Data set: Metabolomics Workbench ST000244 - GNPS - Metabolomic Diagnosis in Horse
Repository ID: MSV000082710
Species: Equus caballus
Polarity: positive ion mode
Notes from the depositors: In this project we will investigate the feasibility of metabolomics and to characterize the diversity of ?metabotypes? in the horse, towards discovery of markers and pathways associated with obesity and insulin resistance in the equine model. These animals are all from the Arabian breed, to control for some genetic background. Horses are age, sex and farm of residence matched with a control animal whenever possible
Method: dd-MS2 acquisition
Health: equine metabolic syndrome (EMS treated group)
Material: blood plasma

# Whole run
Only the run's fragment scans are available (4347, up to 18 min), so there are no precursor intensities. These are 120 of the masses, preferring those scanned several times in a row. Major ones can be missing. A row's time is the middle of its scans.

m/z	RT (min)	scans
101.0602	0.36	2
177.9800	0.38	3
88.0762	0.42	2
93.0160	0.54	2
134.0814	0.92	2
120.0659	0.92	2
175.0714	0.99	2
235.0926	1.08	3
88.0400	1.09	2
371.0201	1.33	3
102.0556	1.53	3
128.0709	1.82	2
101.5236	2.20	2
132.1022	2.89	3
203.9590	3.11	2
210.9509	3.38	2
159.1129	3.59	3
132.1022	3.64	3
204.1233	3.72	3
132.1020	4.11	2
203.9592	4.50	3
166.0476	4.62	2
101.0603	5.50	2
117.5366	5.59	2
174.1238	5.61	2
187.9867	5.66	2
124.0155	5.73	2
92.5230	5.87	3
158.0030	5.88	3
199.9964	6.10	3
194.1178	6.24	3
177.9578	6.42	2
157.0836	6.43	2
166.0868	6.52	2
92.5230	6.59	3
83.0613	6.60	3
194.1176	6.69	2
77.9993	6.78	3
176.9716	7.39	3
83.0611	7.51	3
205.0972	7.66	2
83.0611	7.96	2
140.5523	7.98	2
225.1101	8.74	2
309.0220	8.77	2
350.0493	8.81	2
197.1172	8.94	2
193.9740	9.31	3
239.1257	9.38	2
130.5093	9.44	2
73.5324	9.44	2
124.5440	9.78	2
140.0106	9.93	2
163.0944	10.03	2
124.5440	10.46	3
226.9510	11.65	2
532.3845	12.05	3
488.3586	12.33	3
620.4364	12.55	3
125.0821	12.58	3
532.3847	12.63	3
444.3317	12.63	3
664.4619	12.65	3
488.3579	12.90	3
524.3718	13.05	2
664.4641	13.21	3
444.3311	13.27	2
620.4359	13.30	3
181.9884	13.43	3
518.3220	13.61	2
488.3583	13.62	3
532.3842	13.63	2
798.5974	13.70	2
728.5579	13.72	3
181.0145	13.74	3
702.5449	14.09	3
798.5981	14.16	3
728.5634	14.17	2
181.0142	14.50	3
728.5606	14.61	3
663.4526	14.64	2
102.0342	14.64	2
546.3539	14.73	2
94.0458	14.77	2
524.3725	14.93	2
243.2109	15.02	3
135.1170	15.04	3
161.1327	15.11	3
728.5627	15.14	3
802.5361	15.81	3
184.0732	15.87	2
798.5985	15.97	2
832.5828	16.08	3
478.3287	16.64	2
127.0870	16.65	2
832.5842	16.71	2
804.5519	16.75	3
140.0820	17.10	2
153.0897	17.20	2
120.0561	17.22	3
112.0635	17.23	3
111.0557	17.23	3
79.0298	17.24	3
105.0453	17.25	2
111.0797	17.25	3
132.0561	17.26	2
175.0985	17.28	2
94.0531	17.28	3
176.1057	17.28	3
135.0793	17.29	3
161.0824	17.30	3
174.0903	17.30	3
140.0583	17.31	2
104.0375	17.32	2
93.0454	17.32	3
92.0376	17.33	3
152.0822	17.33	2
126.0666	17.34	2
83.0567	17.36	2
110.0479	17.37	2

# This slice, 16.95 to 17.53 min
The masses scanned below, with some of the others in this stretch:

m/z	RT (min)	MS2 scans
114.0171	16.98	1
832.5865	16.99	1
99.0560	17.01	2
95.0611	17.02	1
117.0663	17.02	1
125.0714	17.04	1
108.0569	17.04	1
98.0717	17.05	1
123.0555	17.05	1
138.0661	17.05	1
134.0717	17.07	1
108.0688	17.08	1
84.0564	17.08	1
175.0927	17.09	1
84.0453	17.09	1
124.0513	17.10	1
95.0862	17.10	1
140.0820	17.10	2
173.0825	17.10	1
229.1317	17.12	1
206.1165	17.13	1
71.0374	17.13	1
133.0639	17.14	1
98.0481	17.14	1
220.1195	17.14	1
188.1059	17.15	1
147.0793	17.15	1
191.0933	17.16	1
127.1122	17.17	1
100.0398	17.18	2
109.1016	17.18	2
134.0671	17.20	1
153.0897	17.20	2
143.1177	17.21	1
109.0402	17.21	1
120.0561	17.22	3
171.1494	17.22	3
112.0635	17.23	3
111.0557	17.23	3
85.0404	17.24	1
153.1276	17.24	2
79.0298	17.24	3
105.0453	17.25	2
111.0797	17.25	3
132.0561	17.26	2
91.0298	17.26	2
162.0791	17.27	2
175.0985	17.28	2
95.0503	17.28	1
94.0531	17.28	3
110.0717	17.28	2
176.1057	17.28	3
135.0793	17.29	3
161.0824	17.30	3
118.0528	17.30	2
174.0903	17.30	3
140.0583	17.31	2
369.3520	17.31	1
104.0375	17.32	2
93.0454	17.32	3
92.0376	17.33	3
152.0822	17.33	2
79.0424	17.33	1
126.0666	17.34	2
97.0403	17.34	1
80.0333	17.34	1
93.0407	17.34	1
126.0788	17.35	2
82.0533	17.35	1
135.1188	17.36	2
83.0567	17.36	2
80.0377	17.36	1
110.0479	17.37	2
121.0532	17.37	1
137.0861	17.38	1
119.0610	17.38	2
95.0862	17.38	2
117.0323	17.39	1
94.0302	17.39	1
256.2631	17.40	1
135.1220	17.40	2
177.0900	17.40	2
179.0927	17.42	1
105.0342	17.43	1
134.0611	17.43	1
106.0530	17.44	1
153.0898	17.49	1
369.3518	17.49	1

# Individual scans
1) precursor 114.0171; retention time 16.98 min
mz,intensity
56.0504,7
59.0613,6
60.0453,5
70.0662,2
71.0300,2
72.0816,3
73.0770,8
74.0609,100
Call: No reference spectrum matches. Formula: undetermined.

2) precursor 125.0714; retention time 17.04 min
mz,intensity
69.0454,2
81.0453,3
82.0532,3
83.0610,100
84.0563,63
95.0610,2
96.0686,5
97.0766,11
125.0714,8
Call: Likely formula C6H8N2O ([M+H]+, ion C6H9N2O+). Confidence 0.79.
Assigned peaks: 125.0714 = precursor; 97.0766 = C5H9N2+ (loss of CO); 83.0610 = C4H7N2+ (loss of C2H2O)
Possible structures for C6H8N2O [M+H]+ (probability): 1-(1-methylimidazol-2-yl)ethanone, CC(=O)c1nccn1C 0.12; other 0.88

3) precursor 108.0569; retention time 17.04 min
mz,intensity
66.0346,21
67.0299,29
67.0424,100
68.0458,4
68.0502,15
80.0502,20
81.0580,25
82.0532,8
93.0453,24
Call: Likely formula C5H5N3 ([M+H]+, ion C5H6N3+). Confidence 0.78.
Assigned peaks: 68.0502 = C4H6N+ (loss of CN2); 67.0299 = C3H3N2+ (loss of C2H3N); 66.0346 = C4H4N+ (loss of CH2N2)

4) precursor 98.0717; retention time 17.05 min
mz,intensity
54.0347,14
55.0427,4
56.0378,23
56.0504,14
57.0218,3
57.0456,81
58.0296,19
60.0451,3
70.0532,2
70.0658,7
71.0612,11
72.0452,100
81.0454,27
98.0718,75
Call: The ion is C4H8N3+. Confidence 0.93.
Assigned peaks: 98.0718 = precursor; 81.0454 = C4H5N2+ (loss of NH3); 71.0612 = C3H7N2+ (loss of HCN); 57.0456 = C2H5N2+ (loss of C2H3N); 56.0504 = C3H6N+ (loss of CH2N2); 54.0347 = C3H4N+ (loss of CH4N2)

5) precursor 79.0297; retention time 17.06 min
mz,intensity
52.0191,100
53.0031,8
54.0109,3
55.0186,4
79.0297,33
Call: Likely formula C4H2N2 ([M+H]+, ion C4H3N2+). Confidence 0.84.
Assigned peaks: 79.0297 = precursor; 52.0191 = C3H2N+ (loss of HCN)

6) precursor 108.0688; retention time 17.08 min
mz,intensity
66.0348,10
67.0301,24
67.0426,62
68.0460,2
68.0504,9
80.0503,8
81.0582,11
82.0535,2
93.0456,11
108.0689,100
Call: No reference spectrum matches. Formula: undetermined. Losses from the precursor: HCN to 81.0582. Small ions: 80.0503 C5H6N+, 68.0504 C4H6N+, 67.0301 C3H3N2+, 66.0348 C4H4N+.

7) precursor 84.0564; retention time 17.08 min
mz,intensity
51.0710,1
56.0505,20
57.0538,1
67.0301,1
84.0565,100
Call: Likely formula C3H5N3 ([M+H]+, ion C3H6N3+).

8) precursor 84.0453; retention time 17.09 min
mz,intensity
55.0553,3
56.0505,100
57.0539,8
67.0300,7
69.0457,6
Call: Likely formula C4H5NO ([M+H]+, ion C4H6NO+). Confidence 0.70.
Assigned peaks: 56.0505 = C3H6N+ (loss of CO)

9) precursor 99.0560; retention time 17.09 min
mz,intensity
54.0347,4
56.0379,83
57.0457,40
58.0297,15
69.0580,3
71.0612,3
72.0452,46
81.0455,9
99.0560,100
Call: Best ion formula, uncertain: C4H7N2O+. Confidence 0.59.
Assigned peaks: 99.0560 = precursor; 81.0455 = C4H5N2+ (loss of H2O); 72.0452 = C3H6NO+ (loss of HCN); 71.0612 = C3H7N2+ (loss of CO); 58.0297 = C2H4NO+ (loss of C2H3N); 57.0457 = C2H5N2+ (loss of C2H2O); 54.0347 = C3H4N+ (loss of CH3NO)
Possible structures for C4H7N2O [M]+ (probability): CC(=O)C(C)[N+]#N (in silico) 0.07; 3,5-dimethyloxadiazol-3-ium, Cc1c[n+](C)no1 0.04; other 0.89

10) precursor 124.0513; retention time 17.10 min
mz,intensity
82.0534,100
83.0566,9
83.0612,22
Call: Likely formula C5H5N3O ([M+H]+, ion C5H6N3O+). Confidence 0.75.
Possible structures for C5H5N3O [M+H]+ (probability): Pyrazinamide, NC(=O)c1cnccn1 0.16; 5-(isocyanatomethyl)-1H-imidazole, O=C=NCc1cnc[nH]1 0.03; other 0.81

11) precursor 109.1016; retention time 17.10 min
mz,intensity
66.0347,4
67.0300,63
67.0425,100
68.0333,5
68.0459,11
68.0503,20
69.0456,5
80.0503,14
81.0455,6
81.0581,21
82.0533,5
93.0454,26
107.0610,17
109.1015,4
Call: Best ion formula, uncertain: C8H13+. Another ion of the same compound would help confirm this. Much of the strong signal is not assigned to this ion.

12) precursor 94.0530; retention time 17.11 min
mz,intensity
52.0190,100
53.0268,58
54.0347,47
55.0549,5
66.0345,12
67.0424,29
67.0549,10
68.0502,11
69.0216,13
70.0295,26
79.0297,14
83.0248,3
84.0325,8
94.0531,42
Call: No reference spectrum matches. Formula: undetermined. Losses from the precursor: HCN to 67.0424. Small ions: 66.0345 C4H4N+, 54.0347 C3H4N+, 52.0190 C3H2N+.

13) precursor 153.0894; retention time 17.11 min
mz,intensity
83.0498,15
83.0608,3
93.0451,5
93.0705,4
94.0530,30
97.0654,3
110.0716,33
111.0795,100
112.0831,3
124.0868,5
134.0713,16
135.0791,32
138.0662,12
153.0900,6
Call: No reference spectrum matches. Formula: undetermined. Losses from the precursor: H2O to 135.0791, C2H2O to 111.0795. Small ions: 138.0662 C6H8N3O+.

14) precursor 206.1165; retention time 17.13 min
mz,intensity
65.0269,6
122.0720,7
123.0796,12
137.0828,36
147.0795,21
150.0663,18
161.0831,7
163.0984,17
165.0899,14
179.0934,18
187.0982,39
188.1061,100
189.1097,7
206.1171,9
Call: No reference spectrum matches. Formula: undetermined. Losses from the precursor: H2O to 188.1061.

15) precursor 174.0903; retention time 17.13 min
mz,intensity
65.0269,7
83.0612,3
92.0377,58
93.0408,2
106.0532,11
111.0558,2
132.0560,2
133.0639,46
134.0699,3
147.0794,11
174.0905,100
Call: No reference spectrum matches. Formula: undetermined. Losses from the precursor: HCN to 147.0794.

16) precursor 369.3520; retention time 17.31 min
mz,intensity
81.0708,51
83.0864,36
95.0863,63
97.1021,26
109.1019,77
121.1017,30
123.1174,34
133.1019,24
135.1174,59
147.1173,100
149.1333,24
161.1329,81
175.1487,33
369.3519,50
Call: The ion is C27H45+. Confidence 1.00.
Assigned peaks: 369.3519 = precursor; 175.1487 = C13H19+ (loss of C14H26); 161.1329 = C12H17+; 149.1333 = C11H17+; 147.1173 = C11H15+; 135.1174 = C10H15+; 133.1019 = C10H13+; 123.1174 = C9H15+; 121.1017 = C9H13+; 109.1019 = C8H13+; 97.1021 = C7H13+; 95.0863 = C7H11+; 83.0864 = C6H11+; 81.0708 = C6H9+

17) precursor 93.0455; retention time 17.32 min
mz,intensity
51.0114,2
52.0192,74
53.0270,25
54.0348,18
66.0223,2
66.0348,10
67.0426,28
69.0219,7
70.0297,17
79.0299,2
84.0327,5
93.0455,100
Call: The ion is C5H5N2+. Confidence 0.98.
Assigned peaks: 93.0455 = precursor; 66.0348 = C4H4N+ (loss of HCN); 54.0348 = C3H4N+ (loss of C2HN); 52.0192 = C3H2N+ (loss of C2H3N)

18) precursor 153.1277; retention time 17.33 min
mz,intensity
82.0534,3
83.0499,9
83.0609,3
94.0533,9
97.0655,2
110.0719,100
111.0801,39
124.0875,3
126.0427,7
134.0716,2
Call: The ion is C10H17O+. Confidence 1.00.
Assigned peaks: 111.0801 = C7H11O+ (loss of C3H6); 83.0499 = C5H7O+ (loss of C5H10)

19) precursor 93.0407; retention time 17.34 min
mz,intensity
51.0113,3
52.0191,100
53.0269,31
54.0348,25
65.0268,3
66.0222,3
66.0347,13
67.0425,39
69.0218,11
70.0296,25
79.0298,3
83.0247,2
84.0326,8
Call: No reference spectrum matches. Formula: undetermined.

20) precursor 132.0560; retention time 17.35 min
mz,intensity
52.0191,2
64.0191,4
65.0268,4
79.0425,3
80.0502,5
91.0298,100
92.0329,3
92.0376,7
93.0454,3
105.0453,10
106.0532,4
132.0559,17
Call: The ion is C7H6N3+. Confidence 1.00.
Assigned peaks: 132.0559 = precursor; 105.0453 = C6H5N2+ (loss of HCN); 91.0298 = C5H3N2+ (loss of C2H3N)

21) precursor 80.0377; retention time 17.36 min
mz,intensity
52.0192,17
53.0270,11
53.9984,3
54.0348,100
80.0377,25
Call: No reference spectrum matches. Formula: undetermined. Losses from the precursor: HCN to 53.0270. Small ions: 52.0192 C3H2N+.

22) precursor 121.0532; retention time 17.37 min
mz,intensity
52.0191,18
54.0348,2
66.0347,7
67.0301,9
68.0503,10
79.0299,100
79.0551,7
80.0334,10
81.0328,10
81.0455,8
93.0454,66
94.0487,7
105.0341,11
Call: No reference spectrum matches. Formula: undetermined. Small ions: 79.0551 C6H7+, 68.0503 C4H6N+, 67.0301 C3H3N2+, 66.0347 C4H4N+, 52.0191 C3H2N+.

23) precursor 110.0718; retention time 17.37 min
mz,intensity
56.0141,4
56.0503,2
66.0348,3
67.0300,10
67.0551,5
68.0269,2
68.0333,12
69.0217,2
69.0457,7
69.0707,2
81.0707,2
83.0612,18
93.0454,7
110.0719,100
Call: The ion is C5H8N3+. Confidence 1.00.
Assigned peaks: 110.0719 = precursor; 93.0454 = C5H5N2+ (loss of NH3); 83.0612 = C4H7N2+ (loss of HCN); 69.0457 = C3H5N2+ (loss of C2H3N); 67.0300 = C3H3N2+ (loss of C2H5N); 66.0348 = C4H4N+ (loss of CH4N2); 56.0503 = C3H6N+ (loss of C2H2N2)

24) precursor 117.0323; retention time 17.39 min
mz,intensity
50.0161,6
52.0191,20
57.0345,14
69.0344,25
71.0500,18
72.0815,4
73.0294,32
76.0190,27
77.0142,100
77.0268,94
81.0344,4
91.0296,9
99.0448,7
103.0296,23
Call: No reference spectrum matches. Formula: undetermined. Small ions: 73.0294 C3H5O2+, 69.0344 C4H5O+, 52.0191 C3H2N+.

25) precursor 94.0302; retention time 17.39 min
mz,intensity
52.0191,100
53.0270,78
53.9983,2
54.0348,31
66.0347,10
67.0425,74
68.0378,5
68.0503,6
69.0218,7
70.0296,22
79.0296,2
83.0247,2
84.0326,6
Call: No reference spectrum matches. Formula: undetermined. Losses from the precursor: C2H2O to 52.0191. Small ions: 66.0347 C4H4N+, 54.0348 C3H4N+, 52.0191 C3H2N+.

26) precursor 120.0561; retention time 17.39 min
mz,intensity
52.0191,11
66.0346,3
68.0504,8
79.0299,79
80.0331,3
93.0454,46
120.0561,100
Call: The ion is C6H6N3+. Confidence 1.00.
Assigned peaks: 120.0561 = precursor; 93.0454 = C5H5N2+ (loss of HCN); 79.0299 = C4H3N2+ (loss of C2H3N); 66.0346 = C4H4N+ (loss of C2H2N2); 52.0191 = C3H2N+ (loss of C3H4N2)

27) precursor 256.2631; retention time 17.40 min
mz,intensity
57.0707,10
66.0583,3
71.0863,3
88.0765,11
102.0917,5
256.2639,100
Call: [M+H]+ of C16H33NO; a weak lead is 4-Dodecylmorpholine, CCCCCCCCCCCCN1CCOCC1 or something close to it. Confidence 0.58.
Assigned peaks: 256.2639 = precursor; 102.0917 = C5H12NO+ (loss of C11H22); 88.0765 = C4H10NO+ (loss of C12H24); 71.0863 = C5H11+ (loss of C11H23NO); 57.0707 = C4H9+ (loss of C12H25NO)

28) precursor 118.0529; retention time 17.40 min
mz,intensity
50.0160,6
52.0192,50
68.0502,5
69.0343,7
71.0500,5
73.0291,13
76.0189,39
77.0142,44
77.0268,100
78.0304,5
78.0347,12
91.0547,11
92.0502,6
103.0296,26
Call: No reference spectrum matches. Formula: undetermined. Small ions: 78.0347 C5H4N+, 68.0502 C4H6N+, 52.0192 C3H2N+.

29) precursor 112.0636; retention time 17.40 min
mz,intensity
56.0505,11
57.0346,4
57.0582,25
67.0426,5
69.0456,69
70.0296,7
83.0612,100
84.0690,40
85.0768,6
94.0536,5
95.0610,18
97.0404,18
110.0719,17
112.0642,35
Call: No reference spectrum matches. Formula: undetermined. Losses from the precursor: CO to 84.0690. Small ions: 97.0404 C4H5N2O+, 95.0610 C5H7N2+, 83.0612 C4H7N2+, 70.0296 C3H4NO+, 69.0456 C3H5N2+, 56.0505 C3H6N+.

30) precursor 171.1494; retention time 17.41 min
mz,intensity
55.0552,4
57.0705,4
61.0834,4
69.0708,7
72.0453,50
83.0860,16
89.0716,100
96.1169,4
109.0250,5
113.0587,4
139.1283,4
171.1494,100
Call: Likely formula C9H18N2O ([M+H]+, ion C9H19N2O+). Confidence 0.89.
Assigned peaks: 171.1494 = precursor; 89.0716 = C3H9N2O+ (loss of C6H10); 83.0860 = C6H11+ (loss of C3H8N2O); 72.0453 = C3H6NO+ (loss of C6H13N); 69.0708 = C5H9+ (loss of C4H10N2O); 57.0705 = C4H9+ (loss of C5H10N2O); 55.0552 = C4H7+ (loss of C5H12N2O)
Possible structures for C9H18N2O [M+H]+ (probability): 3-Cyclohexyl-1,1-dimethylurea, CN(C)C(=O)NC1CCCCC1 0.28; other 0.72

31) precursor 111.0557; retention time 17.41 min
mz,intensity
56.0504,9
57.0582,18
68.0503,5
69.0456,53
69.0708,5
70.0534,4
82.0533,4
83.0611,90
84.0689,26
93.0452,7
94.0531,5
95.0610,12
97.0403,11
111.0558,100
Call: The ion is C5H7N2O+. Confidence 1.00.
Assigned peaks: 111.0558 = precursor; 97.0403 = C4H5N2O+ (loss of CH2); 93.0452 = C5H5N2+ (loss of H2O); 83.0611 = C4H7N2+ (loss of CO); 69.0456 = C3H5N2+ (loss of C2H2O); 68.0503 = C4H6N+ (loss of HNCO); 56.0504 = C3H6N+ (loss of C2HNO)
Possible structures (probability): 1-methylpyrimidin-1-ium-5-ol, C[n+]1cncc(O)c1 as [M]+ 0.08; 4-methyl-1H-pyrazin-4-ium-2-one, C[n+]1ccnc([O-])c1 as [M]+ 0.05; other 0.87

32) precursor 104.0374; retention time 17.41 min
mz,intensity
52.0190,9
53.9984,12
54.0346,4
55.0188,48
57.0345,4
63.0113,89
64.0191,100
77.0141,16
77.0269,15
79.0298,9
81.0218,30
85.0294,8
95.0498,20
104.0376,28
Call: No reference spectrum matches. Formula: undetermined. Losses from the precursor: HCN to 77.0269. Small ions: 64.0191 C4H2N+.

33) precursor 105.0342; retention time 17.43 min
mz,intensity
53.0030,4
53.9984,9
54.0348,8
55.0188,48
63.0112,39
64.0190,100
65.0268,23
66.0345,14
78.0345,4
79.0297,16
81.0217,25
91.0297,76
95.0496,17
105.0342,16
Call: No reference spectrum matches. Formula: undetermined. Small ions: 64.0190 C4H2N+.

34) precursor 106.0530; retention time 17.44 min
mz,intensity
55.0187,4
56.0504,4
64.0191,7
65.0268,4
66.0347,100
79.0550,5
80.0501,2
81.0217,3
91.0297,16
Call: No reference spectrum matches. Formula: undetermined. Small ions: 66.0347 C4H4N+, 64.0191 C4H2N+.

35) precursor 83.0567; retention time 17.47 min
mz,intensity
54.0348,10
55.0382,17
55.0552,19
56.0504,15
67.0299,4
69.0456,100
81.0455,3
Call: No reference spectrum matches. Formula: undetermined.

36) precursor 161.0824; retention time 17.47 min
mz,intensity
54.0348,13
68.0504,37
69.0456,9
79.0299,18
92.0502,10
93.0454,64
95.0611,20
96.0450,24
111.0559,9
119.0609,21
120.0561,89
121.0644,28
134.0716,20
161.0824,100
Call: The ion is C8H9N4+. Confidence 1.00.
Assigned peaks: 161.0824 = precursor; 134.0716 = C7H8N3+ (loss of HCN); 121.0644 = C6H7N3+•; 120.0561 = C6H6N3+ (loss of C2H3N); 119.0609 = C7H7N2+ (loss of CH2N2); 95.0611 = C5H7N2+ (loss of C3H2N2); 93.0454 = C5H5N2+ (loss of C3H4N2); 92.0502 = C6H6N+ (loss of C2H3N3); 79.0299 = C4H3N2+ (loss of C4H6N2); 69.0456 = C3H5N2+ (loss of C5H4N2); 68.0504 = C4H6N+ (loss of C4H3N3); 54.0348 = C3H4N+ (loss of C5H5N3)

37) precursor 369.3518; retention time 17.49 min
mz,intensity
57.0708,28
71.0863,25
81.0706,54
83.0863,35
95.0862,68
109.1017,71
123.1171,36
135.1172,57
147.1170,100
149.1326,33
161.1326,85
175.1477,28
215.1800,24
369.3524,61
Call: The ion is C27H45+. Confidence 1.00. Likely class: Steroids and steroid derivatives.
Assigned peaks: 369.3524 = precursor; 215.1800 = C16H23+ (loss of C11H22); 175.1477 = C13H19+ (loss of C14H26); 161.1326 = C12H17+; 149.1326 = C11H17+; 147.1170 = C11H15+; 135.1172 = C10H15+; 123.1171 = C9H15+; 109.1017 = C8H13+; 95.0862 = C7H11+; 83.0863 = C6H11+; 81.0706 = C6H9+; 71.0863 = C5H11+; 57.0708 = C4H9+

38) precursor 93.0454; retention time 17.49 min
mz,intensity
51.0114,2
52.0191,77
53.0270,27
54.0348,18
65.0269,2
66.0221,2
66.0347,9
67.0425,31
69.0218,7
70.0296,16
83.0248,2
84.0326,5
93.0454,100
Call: The ion is C5H5N2+. Confidence 0.98.
Assigned peaks: 93.0454 = precursor; 66.0347 = C4H4N+ (loss of HCN); 54.0348 = C3H4N+ (loss of C2HN); 52.0191 = C3H2N+ (loss of C2H3N)

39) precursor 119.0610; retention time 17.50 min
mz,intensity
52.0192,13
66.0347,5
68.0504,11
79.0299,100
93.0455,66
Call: Best ion formula, uncertain: C7H7N2+. Confidence 0.81.
Assigned peaks: 93.0455 = C5H5N2+ (loss of C2H2); 79.0299 = C4H3N2+ (loss of C3H4); 66.0347 = C4H4N+ (loss of C3H3N); 52.0192 = C3H2N+ (loss of C4H5N)

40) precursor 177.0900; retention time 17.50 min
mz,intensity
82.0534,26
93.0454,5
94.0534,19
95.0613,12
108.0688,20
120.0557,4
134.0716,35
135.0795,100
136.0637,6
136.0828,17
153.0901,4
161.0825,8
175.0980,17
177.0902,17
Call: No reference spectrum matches. Formula: undetermined. Losses from the precursor: C2H2O to 135.0795.

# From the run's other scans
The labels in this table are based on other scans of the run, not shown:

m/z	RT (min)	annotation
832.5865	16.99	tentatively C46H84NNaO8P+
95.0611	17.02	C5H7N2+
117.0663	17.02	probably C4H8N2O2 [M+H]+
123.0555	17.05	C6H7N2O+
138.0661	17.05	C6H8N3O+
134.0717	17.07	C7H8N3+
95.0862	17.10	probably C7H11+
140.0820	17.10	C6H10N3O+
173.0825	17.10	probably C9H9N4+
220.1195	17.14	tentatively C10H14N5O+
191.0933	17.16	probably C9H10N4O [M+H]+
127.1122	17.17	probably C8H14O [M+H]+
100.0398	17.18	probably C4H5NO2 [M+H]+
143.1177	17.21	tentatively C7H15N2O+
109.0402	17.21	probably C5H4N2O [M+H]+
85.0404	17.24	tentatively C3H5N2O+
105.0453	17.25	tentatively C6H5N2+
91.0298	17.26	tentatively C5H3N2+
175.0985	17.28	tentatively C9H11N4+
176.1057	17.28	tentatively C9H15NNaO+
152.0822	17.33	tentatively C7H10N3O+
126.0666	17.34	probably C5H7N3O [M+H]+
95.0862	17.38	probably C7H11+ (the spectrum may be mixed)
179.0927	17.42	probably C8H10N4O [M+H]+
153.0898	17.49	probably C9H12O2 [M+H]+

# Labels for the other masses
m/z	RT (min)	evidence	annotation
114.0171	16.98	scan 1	unassigned
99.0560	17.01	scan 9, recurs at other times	tentatively C4H7N2O+ (perhaps background, or a peak's tail)
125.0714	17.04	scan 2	probably C6H8N2O [M+H]+
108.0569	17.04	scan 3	probably C5H5N3 [M+H]+
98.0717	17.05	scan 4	C4H8N3+
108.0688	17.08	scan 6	unassigned
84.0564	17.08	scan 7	probably C3H5N3 [M+H]+
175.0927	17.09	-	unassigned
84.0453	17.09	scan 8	probably C4H5NO [M+H]+
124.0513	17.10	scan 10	probably C5H5N3O [M+H]+
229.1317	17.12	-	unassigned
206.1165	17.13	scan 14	unassigned
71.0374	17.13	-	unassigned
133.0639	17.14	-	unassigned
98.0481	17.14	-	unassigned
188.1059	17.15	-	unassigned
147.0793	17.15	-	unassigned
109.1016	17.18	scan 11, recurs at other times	tentatively C8H13+ (the spectrum may be mixed) (perhaps background, or a peak's tail)
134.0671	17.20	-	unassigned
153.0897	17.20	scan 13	unassigned
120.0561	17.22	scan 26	C6H6N3+
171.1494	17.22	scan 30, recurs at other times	probably C9H18N2O [M+H]+ (perhaps background, or a peak's tail)
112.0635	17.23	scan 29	unassigned
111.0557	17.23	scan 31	C5H7N2O+
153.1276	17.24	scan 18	C10H17O+
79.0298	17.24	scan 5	probably C4H2N2 [M+H]+
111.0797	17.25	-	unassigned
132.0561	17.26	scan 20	C7H6N3+
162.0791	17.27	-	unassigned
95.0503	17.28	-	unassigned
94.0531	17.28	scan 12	unassigned
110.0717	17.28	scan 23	C5H8N3+
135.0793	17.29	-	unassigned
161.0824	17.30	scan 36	C8H9N4+
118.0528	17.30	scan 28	unassigned
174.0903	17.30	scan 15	unassigned
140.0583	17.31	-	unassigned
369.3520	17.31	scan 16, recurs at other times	C27H45+ (perhaps background, or a peak's tail)
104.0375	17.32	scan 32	unassigned
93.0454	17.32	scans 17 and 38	C5H5N2+
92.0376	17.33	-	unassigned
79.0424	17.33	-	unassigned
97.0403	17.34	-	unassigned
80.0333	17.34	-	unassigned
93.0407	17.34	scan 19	unassigned
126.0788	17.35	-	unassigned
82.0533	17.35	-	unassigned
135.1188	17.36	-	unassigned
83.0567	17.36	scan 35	unassigned
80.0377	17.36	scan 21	unassigned
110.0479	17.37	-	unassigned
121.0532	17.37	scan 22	unassigned
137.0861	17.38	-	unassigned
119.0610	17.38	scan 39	tentatively C7H7N2+
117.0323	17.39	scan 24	unassigned
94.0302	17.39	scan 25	unassigned
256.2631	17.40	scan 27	tentatively 4-Dodecylmorpholine or an isomer, C16H33NO [M+H]+, usually a lab contaminant
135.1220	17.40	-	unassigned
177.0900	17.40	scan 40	unassigned
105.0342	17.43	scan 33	unassigned
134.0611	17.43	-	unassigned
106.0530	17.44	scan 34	unassigned
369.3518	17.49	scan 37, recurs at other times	C27H45+ (perhaps background, or a peak's tail)